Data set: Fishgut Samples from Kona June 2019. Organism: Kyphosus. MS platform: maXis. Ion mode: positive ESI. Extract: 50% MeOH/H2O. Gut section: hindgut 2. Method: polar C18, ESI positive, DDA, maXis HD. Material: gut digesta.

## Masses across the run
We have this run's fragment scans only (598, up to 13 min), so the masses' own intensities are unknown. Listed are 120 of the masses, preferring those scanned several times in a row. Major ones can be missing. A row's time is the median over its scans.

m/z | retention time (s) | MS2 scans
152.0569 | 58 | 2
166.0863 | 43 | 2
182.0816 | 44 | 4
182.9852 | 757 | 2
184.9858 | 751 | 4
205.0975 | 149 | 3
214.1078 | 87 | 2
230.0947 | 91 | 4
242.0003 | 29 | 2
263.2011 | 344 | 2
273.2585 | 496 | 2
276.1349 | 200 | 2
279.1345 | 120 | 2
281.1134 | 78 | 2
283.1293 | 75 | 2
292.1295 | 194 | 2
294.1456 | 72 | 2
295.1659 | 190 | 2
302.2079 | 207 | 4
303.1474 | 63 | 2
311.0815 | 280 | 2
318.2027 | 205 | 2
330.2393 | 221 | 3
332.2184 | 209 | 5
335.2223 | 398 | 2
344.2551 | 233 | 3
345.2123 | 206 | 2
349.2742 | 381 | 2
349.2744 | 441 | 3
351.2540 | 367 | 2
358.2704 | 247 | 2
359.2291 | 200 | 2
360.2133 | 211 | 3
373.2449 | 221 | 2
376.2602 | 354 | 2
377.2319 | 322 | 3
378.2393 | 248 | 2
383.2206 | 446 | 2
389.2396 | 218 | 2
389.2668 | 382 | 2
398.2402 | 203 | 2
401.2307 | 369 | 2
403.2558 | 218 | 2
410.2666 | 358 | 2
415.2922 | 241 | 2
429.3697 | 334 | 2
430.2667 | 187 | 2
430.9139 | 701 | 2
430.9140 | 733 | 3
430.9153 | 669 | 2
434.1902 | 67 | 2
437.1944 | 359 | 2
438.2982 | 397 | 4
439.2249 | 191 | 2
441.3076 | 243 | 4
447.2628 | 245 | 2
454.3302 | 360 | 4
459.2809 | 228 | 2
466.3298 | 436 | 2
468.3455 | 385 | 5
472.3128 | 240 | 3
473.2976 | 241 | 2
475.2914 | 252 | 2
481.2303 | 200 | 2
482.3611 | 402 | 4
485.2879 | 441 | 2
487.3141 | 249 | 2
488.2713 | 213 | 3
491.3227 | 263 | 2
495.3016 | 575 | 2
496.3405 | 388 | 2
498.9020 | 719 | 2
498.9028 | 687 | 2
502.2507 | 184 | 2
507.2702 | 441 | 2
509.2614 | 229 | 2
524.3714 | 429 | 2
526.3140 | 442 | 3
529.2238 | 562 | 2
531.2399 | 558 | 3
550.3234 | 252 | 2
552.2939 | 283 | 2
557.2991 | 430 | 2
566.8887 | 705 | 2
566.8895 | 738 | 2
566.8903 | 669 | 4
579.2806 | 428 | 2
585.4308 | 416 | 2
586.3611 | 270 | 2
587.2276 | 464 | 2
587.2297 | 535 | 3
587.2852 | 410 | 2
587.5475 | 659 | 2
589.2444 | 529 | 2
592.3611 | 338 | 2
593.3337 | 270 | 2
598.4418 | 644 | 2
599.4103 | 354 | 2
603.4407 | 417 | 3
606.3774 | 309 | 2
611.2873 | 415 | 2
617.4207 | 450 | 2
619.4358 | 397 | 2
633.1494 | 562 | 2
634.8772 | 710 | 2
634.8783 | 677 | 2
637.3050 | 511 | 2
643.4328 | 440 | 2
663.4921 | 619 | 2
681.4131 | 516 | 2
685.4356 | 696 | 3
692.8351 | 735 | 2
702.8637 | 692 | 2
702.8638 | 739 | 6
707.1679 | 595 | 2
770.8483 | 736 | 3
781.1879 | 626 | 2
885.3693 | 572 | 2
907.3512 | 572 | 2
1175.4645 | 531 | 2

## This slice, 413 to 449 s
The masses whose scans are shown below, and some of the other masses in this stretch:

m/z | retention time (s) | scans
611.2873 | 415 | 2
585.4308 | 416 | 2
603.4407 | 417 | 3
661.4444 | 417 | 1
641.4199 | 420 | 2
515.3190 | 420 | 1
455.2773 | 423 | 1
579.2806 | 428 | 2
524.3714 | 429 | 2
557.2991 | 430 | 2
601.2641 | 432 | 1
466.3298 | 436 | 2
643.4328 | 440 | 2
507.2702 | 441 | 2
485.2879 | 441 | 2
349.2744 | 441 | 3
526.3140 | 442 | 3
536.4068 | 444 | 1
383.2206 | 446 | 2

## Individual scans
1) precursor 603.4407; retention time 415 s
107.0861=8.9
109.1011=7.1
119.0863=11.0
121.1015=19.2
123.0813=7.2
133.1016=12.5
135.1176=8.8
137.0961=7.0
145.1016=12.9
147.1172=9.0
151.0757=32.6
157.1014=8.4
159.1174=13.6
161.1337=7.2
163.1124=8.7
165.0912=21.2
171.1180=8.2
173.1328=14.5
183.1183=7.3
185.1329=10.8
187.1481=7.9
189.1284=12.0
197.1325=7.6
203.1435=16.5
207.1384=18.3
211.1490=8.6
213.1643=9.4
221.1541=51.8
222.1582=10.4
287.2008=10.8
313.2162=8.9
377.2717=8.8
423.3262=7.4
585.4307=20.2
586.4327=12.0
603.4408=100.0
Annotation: Tentative composition C40H59O4+. Confidence 0.89. Likely class: Prenol lipids.
Peaks: 603.4408 C40H59O4+ precursor; 585.4307 C40H57O3+; 423.3262 C29H43O2+; 313.2162 C21H29O2+; 287.2008 C19H27O2+; 221.1541 C14H21O2+; 213.1643 C16H21+; 211.1490 C16H19+; 207.1384 C13H19O2+; 203.1435 C14H19O+; 197.1325 C15H17+; 189.1284 C13H17O+; 187.1481 C14H19+; 185.1329 C14H17+; 173.1328 C13H17+; 171.1180 C13H15+; 165.0912 C10H13O2+; 163.1124 C11H15O+; 161.1337 C12H17+; 159.1174 C12H15+; 157.1014 C12H13+; 151.0757 C9H11O2+; 147.1172 C11H15+; 145.1016 C11H13+; 137.0961 C9H13O+; 135.1176 C10H15+; 133.1016 C10H13+; 123.0813 C8H11O+; 121.1015 C9H13+; 119.0863 C9H11+; 109.1011 C8H13+; 107.0861 C8H11+

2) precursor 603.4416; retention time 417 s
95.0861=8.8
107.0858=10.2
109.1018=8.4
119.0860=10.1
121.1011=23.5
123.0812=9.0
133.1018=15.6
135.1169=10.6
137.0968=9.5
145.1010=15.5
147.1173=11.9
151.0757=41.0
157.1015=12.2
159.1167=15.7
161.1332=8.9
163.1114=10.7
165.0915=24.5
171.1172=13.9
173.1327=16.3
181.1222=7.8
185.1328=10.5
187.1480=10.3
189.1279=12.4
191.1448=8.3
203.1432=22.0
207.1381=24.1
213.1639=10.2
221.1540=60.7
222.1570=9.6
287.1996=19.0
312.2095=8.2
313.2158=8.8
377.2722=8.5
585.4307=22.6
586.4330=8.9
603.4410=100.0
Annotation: Tentative composition C40H59O4+. Confidence 0.89. Likely class: Prenol lipids.
Peaks: 603.4410 C40H59O4+ precursor; 585.4307 C40H57O3+; 313.2158 C21H29O2+; 312.2095 C21H28O2+•; 221.1540 C14H21O2+; 213.1639 C16H21+; 207.1381 C13H19O2+; 203.1432 C14H19O+; 189.1279 C13H17O+; 187.1480 C14H19+; 185.1328 C14H17+; 181.1222 C11H17O2+; 173.1327 C13H17+; 171.1172 C13H15+; 165.0915 C10H13O2+; 163.1114 C11H15O+; 161.1332 C12H17+; 159.1167 C12H15+; 157.1015 C12H13+; 151.0757 C9H11O2+; 147.1173 C11H15+; 145.1010 C11H13+; 137.0968 C9H13O+; 135.1169 C10H15+; 133.1018 C10H13+; 123.0812 C8H11O+; 121.1011 C9H13+; 119.0860 C9H11+; 109.1018 C8H13+; 107.0858 C8H11+; 95.0861 C7H11+

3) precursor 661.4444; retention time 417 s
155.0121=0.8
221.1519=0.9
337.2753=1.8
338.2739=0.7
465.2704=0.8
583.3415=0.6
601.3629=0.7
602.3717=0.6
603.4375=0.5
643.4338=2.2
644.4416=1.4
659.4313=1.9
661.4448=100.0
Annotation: Tentative composition C40H62NaO6+. This scan alone may not settle the call. Confidence 0.69.
Peaks: 661.4448 C40H62NaO6+ precursor; 644.4416 C40H61NaO5+•; 643.4338 C40H60NaO5+; 603.4375 C38H60NaO4+; 337.2753 C21H37O3+; 221.1519 C12H22NaO2+

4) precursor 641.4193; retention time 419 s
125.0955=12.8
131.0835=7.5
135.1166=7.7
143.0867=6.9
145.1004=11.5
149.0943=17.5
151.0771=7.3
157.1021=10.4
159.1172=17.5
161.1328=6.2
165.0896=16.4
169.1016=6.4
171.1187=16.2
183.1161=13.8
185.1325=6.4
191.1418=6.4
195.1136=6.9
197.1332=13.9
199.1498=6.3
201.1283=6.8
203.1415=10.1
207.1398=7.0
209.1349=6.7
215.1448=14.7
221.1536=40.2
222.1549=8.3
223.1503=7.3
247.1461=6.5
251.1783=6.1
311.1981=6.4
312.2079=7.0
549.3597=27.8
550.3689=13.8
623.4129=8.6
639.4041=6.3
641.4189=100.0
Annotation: Tentative composition C42H57O5+. This scan alone may not settle the call.

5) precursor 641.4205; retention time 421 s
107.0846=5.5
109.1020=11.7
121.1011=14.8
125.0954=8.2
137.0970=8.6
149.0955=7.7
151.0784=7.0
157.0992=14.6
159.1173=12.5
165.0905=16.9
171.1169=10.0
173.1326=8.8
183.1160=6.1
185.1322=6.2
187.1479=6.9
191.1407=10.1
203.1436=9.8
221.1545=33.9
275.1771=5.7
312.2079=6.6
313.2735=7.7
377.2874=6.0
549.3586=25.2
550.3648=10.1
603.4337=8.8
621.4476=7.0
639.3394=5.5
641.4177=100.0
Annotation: Tentatively Fucoxanthin, CC(=O)OC1CC(C)(C)C(=C=CC(C)=CC=CC(C)=CC=CC=C(C)C=CC=C(C)C(=O)CC23OC2(C)CC(O)CC3(C)C)C(C)(O)C1 (C42H58O6, [M+H-H2O]+). Confidence 0.56. Likely class: Prenol lipids.
Peaks: 641.4177 C42H57O5+ precursor; 549.3586 C35H49O5+; 313.2735 C19H37O3+; 312.2079 C21H28O2+•; 221.1545 C14H21O2+; 203.1436 C14H19O+; 187.1479 C14H19+; 185.1322 C14H17+; 173.1326 C13H17+; 171.1169 C13H15+; 165.0905 C10H13O2+; 159.1173 C12H15+; 149.0955 C10H13O+; 137.0970 C9H13O+; 121.1011 C9H13+; 109.1020 C8H13+
Chance of each structure for C42H58O6 [M+H-H2O]+: Fucoxanthin, CC(=O)OC1CC(C)(C)C(=C=CC(C)=CC=CC(C)=CC=CC=C(C)C=CC=C(C)C(=O)CC23OC2(C)CC(O)CC3(C)C)C(C)(O)C1: 56%; none of these: 44%

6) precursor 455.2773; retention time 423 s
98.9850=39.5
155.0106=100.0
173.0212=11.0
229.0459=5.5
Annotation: C21H44O8P+; most likely C21H43O8P as [M+H]+. No structure assigned. Confidence 0.97.
Peaks: 173.0212 C3H10O6P+; 155.0106 C3H8O5P+; 98.9850 H4O4P+

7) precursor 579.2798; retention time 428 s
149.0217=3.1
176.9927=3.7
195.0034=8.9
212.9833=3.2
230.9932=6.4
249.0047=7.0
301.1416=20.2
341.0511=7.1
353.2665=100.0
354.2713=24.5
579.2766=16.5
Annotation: Probably SQMG 16:0, C25H48O11S, as [M+Na]+. Confidence 0.72.
Peaks: 579.2766 C25H48NaO11S+ precursor; 353.2665 C19H38NaO4+; 341.0511 C9H18NaO10S+

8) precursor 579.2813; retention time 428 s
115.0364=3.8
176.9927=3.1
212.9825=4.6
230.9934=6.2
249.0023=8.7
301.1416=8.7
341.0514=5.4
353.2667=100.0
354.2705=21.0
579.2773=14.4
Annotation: Probably SQMG 16:0, C25H48O11S, as [M+Na]+. Confidence 0.73.
Peaks: 579.2773 C25H48NaO11S+ precursor; 353.2667 C19H38NaO4+; 341.0514 C9H18NaO10S+

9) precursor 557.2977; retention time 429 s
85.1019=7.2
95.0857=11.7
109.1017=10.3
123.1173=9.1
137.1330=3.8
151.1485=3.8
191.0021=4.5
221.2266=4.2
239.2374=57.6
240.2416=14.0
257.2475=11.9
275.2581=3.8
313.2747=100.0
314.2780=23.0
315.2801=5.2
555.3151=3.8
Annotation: Appears at about the same time as scan 7, and together they fit one molecule, C25H48O11S, as [M+Na]+ there and [M+H]+ here. A weak lead: SQMG 16:0, C25H48O11S, [M+H]+. Confidence 0.66.
Peaks: 313.2747 C19H37O3+; 257.2475 C16H33O2+; 239.2374 C16H31O+; 221.2266 C16H29+; 191.0021 C6H7O5S+; 123.1173 C9H15+; 109.1017 C8H13+; 95.0857 C7H11+; 85.1019 C6H13+

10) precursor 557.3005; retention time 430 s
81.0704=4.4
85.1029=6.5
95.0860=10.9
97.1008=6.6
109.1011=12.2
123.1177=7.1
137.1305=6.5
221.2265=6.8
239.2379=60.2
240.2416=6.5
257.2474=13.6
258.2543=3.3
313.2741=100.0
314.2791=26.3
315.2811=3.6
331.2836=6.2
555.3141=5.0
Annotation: Appears at about the same time as scan 7, and together they fit one molecule, C25H48O11S, as [M+Na]+ there and [M+H]+ here. A weak lead: SQMG 16:0, C25H48O11S, [M+H]+. Confidence 0.66.
Peaks: 331.2836 C19H39O4+; 313.2741 C19H37O3+; 257.2474 C16H33O2+; 239.2379 C16H31O+; 221.2265 C16H29+; 123.1177 C9H15+; 109.1011 C8H13+; 97.1008 C7H13+; 95.0860 C7H11+; 81.0704 C6H9+

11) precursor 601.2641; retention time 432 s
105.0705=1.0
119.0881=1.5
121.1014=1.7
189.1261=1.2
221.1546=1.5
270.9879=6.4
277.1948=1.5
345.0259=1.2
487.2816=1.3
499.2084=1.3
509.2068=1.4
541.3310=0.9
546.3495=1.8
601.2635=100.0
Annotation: Elutes with scan 7, and the two masses fit one molecule, C25H48O11S, as [M+Na]+ there and [M+2Na-H]+ here. From this scan alone: Tentative composition C30H42NaO11+. This scan alone may not settle the call. Confidence 0.74.
Peaks: 601.2635 C30H42NaO11+ precursor; 221.1546 C14H21O2+; 189.1261 C11H18NaO+; 121.1014 C9H13+; 105.0705 C8H9+

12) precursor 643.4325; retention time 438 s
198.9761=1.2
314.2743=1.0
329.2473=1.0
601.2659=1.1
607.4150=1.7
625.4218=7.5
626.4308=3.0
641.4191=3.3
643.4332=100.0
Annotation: Tentative composition C40H60NaO5+. Confidence 0.64.
Peaks: 643.4332 C40H60NaO5+ precursor; 626.4308 C40H59NaO4+•; 625.4218 C40H58NaO4+

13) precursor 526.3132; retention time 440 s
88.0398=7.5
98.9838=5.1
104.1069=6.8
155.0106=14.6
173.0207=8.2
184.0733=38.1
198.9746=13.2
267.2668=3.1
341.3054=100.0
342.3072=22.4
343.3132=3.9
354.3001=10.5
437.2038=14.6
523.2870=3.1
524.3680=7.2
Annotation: A weak lead: LPS 18:0, C24H48NO9P, [M+H]+. Confidence 0.52.
Peaks: 354.3001 C21H40NO3+; 341.3054 C21H41O3+; 184.0733 C5H15NO4P+; 173.0207 C3H10O6P+; 155.0106 C3H8O5P+; 104.1069 C5H14NO+; 98.9838 H4O4P+; 88.0398 C3H6NO2+

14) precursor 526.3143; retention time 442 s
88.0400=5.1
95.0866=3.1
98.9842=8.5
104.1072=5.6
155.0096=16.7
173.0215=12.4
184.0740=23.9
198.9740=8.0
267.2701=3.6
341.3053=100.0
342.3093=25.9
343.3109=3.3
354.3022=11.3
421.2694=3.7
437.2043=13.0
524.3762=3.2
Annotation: A weak lead: LPS 18:0, C24H48NO9P, [M+H]+. Confidence 0.56.
Peaks: 354.3022 C21H40NO3+; 341.3053 C21H41O3+; 184.0740 C5H15NO4P+; 173.0215 C3H10O6P+; 104.1072 C5H14NO+; 98.9842 H4O4P+; 88.0400 C3H6NO2+

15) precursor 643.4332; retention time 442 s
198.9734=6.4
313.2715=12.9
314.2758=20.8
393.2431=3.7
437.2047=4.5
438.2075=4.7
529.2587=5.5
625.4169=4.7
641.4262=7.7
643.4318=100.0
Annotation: Tentative composition C40H60NaO5+. This scan alone may not settle the call.

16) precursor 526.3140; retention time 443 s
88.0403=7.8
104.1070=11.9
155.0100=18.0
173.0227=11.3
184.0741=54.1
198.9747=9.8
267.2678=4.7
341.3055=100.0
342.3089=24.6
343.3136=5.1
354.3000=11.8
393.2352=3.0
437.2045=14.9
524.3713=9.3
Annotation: A weak lead: LPS 18:0, C24H48NO9P, [M+H]+. Confidence 0.57.
Peaks: 354.3000 C21H40NO3+; 341.3055 C21H41O3+; 267.2678 C18H35O+; 184.0741 C5H15NO4P+; 155.0100 C3H8O5P+; 104.1070 C5H14NO+; 88.0403 C3H6NO2+

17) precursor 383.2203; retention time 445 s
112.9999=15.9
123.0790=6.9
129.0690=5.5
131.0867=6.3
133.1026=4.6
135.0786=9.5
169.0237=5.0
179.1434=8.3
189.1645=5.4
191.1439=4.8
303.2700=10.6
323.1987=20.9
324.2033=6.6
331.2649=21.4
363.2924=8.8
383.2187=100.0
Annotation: C22H32NaO4+; most likely C22H32O4 as [M+Na]+. No structure assigned. Confidence 0.84.
Peaks: 383.2187 C22H32NaO4+ precursor; 323.1987 C20H28NaO2+; 191.1439 C13H19O+; 189.1645 C14H21+; 179.1434 C12H19O+; 135.0786 C7H12NaO+; 131.0867 C10H11+; 123.0790 C6H12NaO+

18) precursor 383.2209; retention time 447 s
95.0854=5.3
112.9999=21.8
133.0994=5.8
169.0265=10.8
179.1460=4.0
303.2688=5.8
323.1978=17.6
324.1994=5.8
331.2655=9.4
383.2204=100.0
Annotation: C22H32NaO4+; most likely C22H32O4 as [M+Na]+. No structure assigned. Confidence 0.89.
Peaks: 383.2204 C22H32NaO4+ precursor; 323.1978 C20H28NaO2+; 169.0265 C9H6NaO2+; 95.0854 C7H11+

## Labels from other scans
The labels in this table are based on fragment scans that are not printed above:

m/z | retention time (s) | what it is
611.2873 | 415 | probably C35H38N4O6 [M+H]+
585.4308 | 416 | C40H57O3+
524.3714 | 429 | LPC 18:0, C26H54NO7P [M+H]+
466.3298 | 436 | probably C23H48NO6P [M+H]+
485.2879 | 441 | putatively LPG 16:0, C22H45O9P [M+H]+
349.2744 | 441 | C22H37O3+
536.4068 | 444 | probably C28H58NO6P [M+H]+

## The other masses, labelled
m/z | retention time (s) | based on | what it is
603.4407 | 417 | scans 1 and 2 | tentatively C40H59O4+
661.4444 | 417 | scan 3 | tentatively C40H62NaO6+
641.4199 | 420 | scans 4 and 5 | tentatively Fucoxanthin, C42H58O6 [M+H-H2O]+
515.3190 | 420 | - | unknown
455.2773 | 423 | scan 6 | probably C21H43O8P [M+H]+
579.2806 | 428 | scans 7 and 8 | likely SQMG 16:0, C25H48O11S [M+Na]+
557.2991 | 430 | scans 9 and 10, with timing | probably [M+H]+ of the molecule that gives 579.2806 (likely SQMG 16:0)
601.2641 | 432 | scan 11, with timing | tentatively C30H42NaO11+, though it may just be [M+2Na-H]+ of the molecule that gives 579.2806 (likely SQMG 16:0)
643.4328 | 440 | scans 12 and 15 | tentatively C40H60NaO5+
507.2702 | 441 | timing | probably [M+Na]+ of the molecule that gives 485.2879 (putatively LPG 16:0)
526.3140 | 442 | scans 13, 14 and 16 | tentatively LPS 18:0, C24H48NO9P [M+H]+
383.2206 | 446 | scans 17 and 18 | probably C22H32O4 [M+Na]+

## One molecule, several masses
- At 428 s, 2 masses probably come from one molecule, likely SQMG 16:0 (C25H48O11S): 579.2806 [M+Na]+ and 557.2991 [M+H]+.
- At 441 s, 2 masses probably come from one molecule, putatively LPG 16:0 (C22H45O9P): 485.2879 [M+H]+ and 507.2702 [M+Na]+.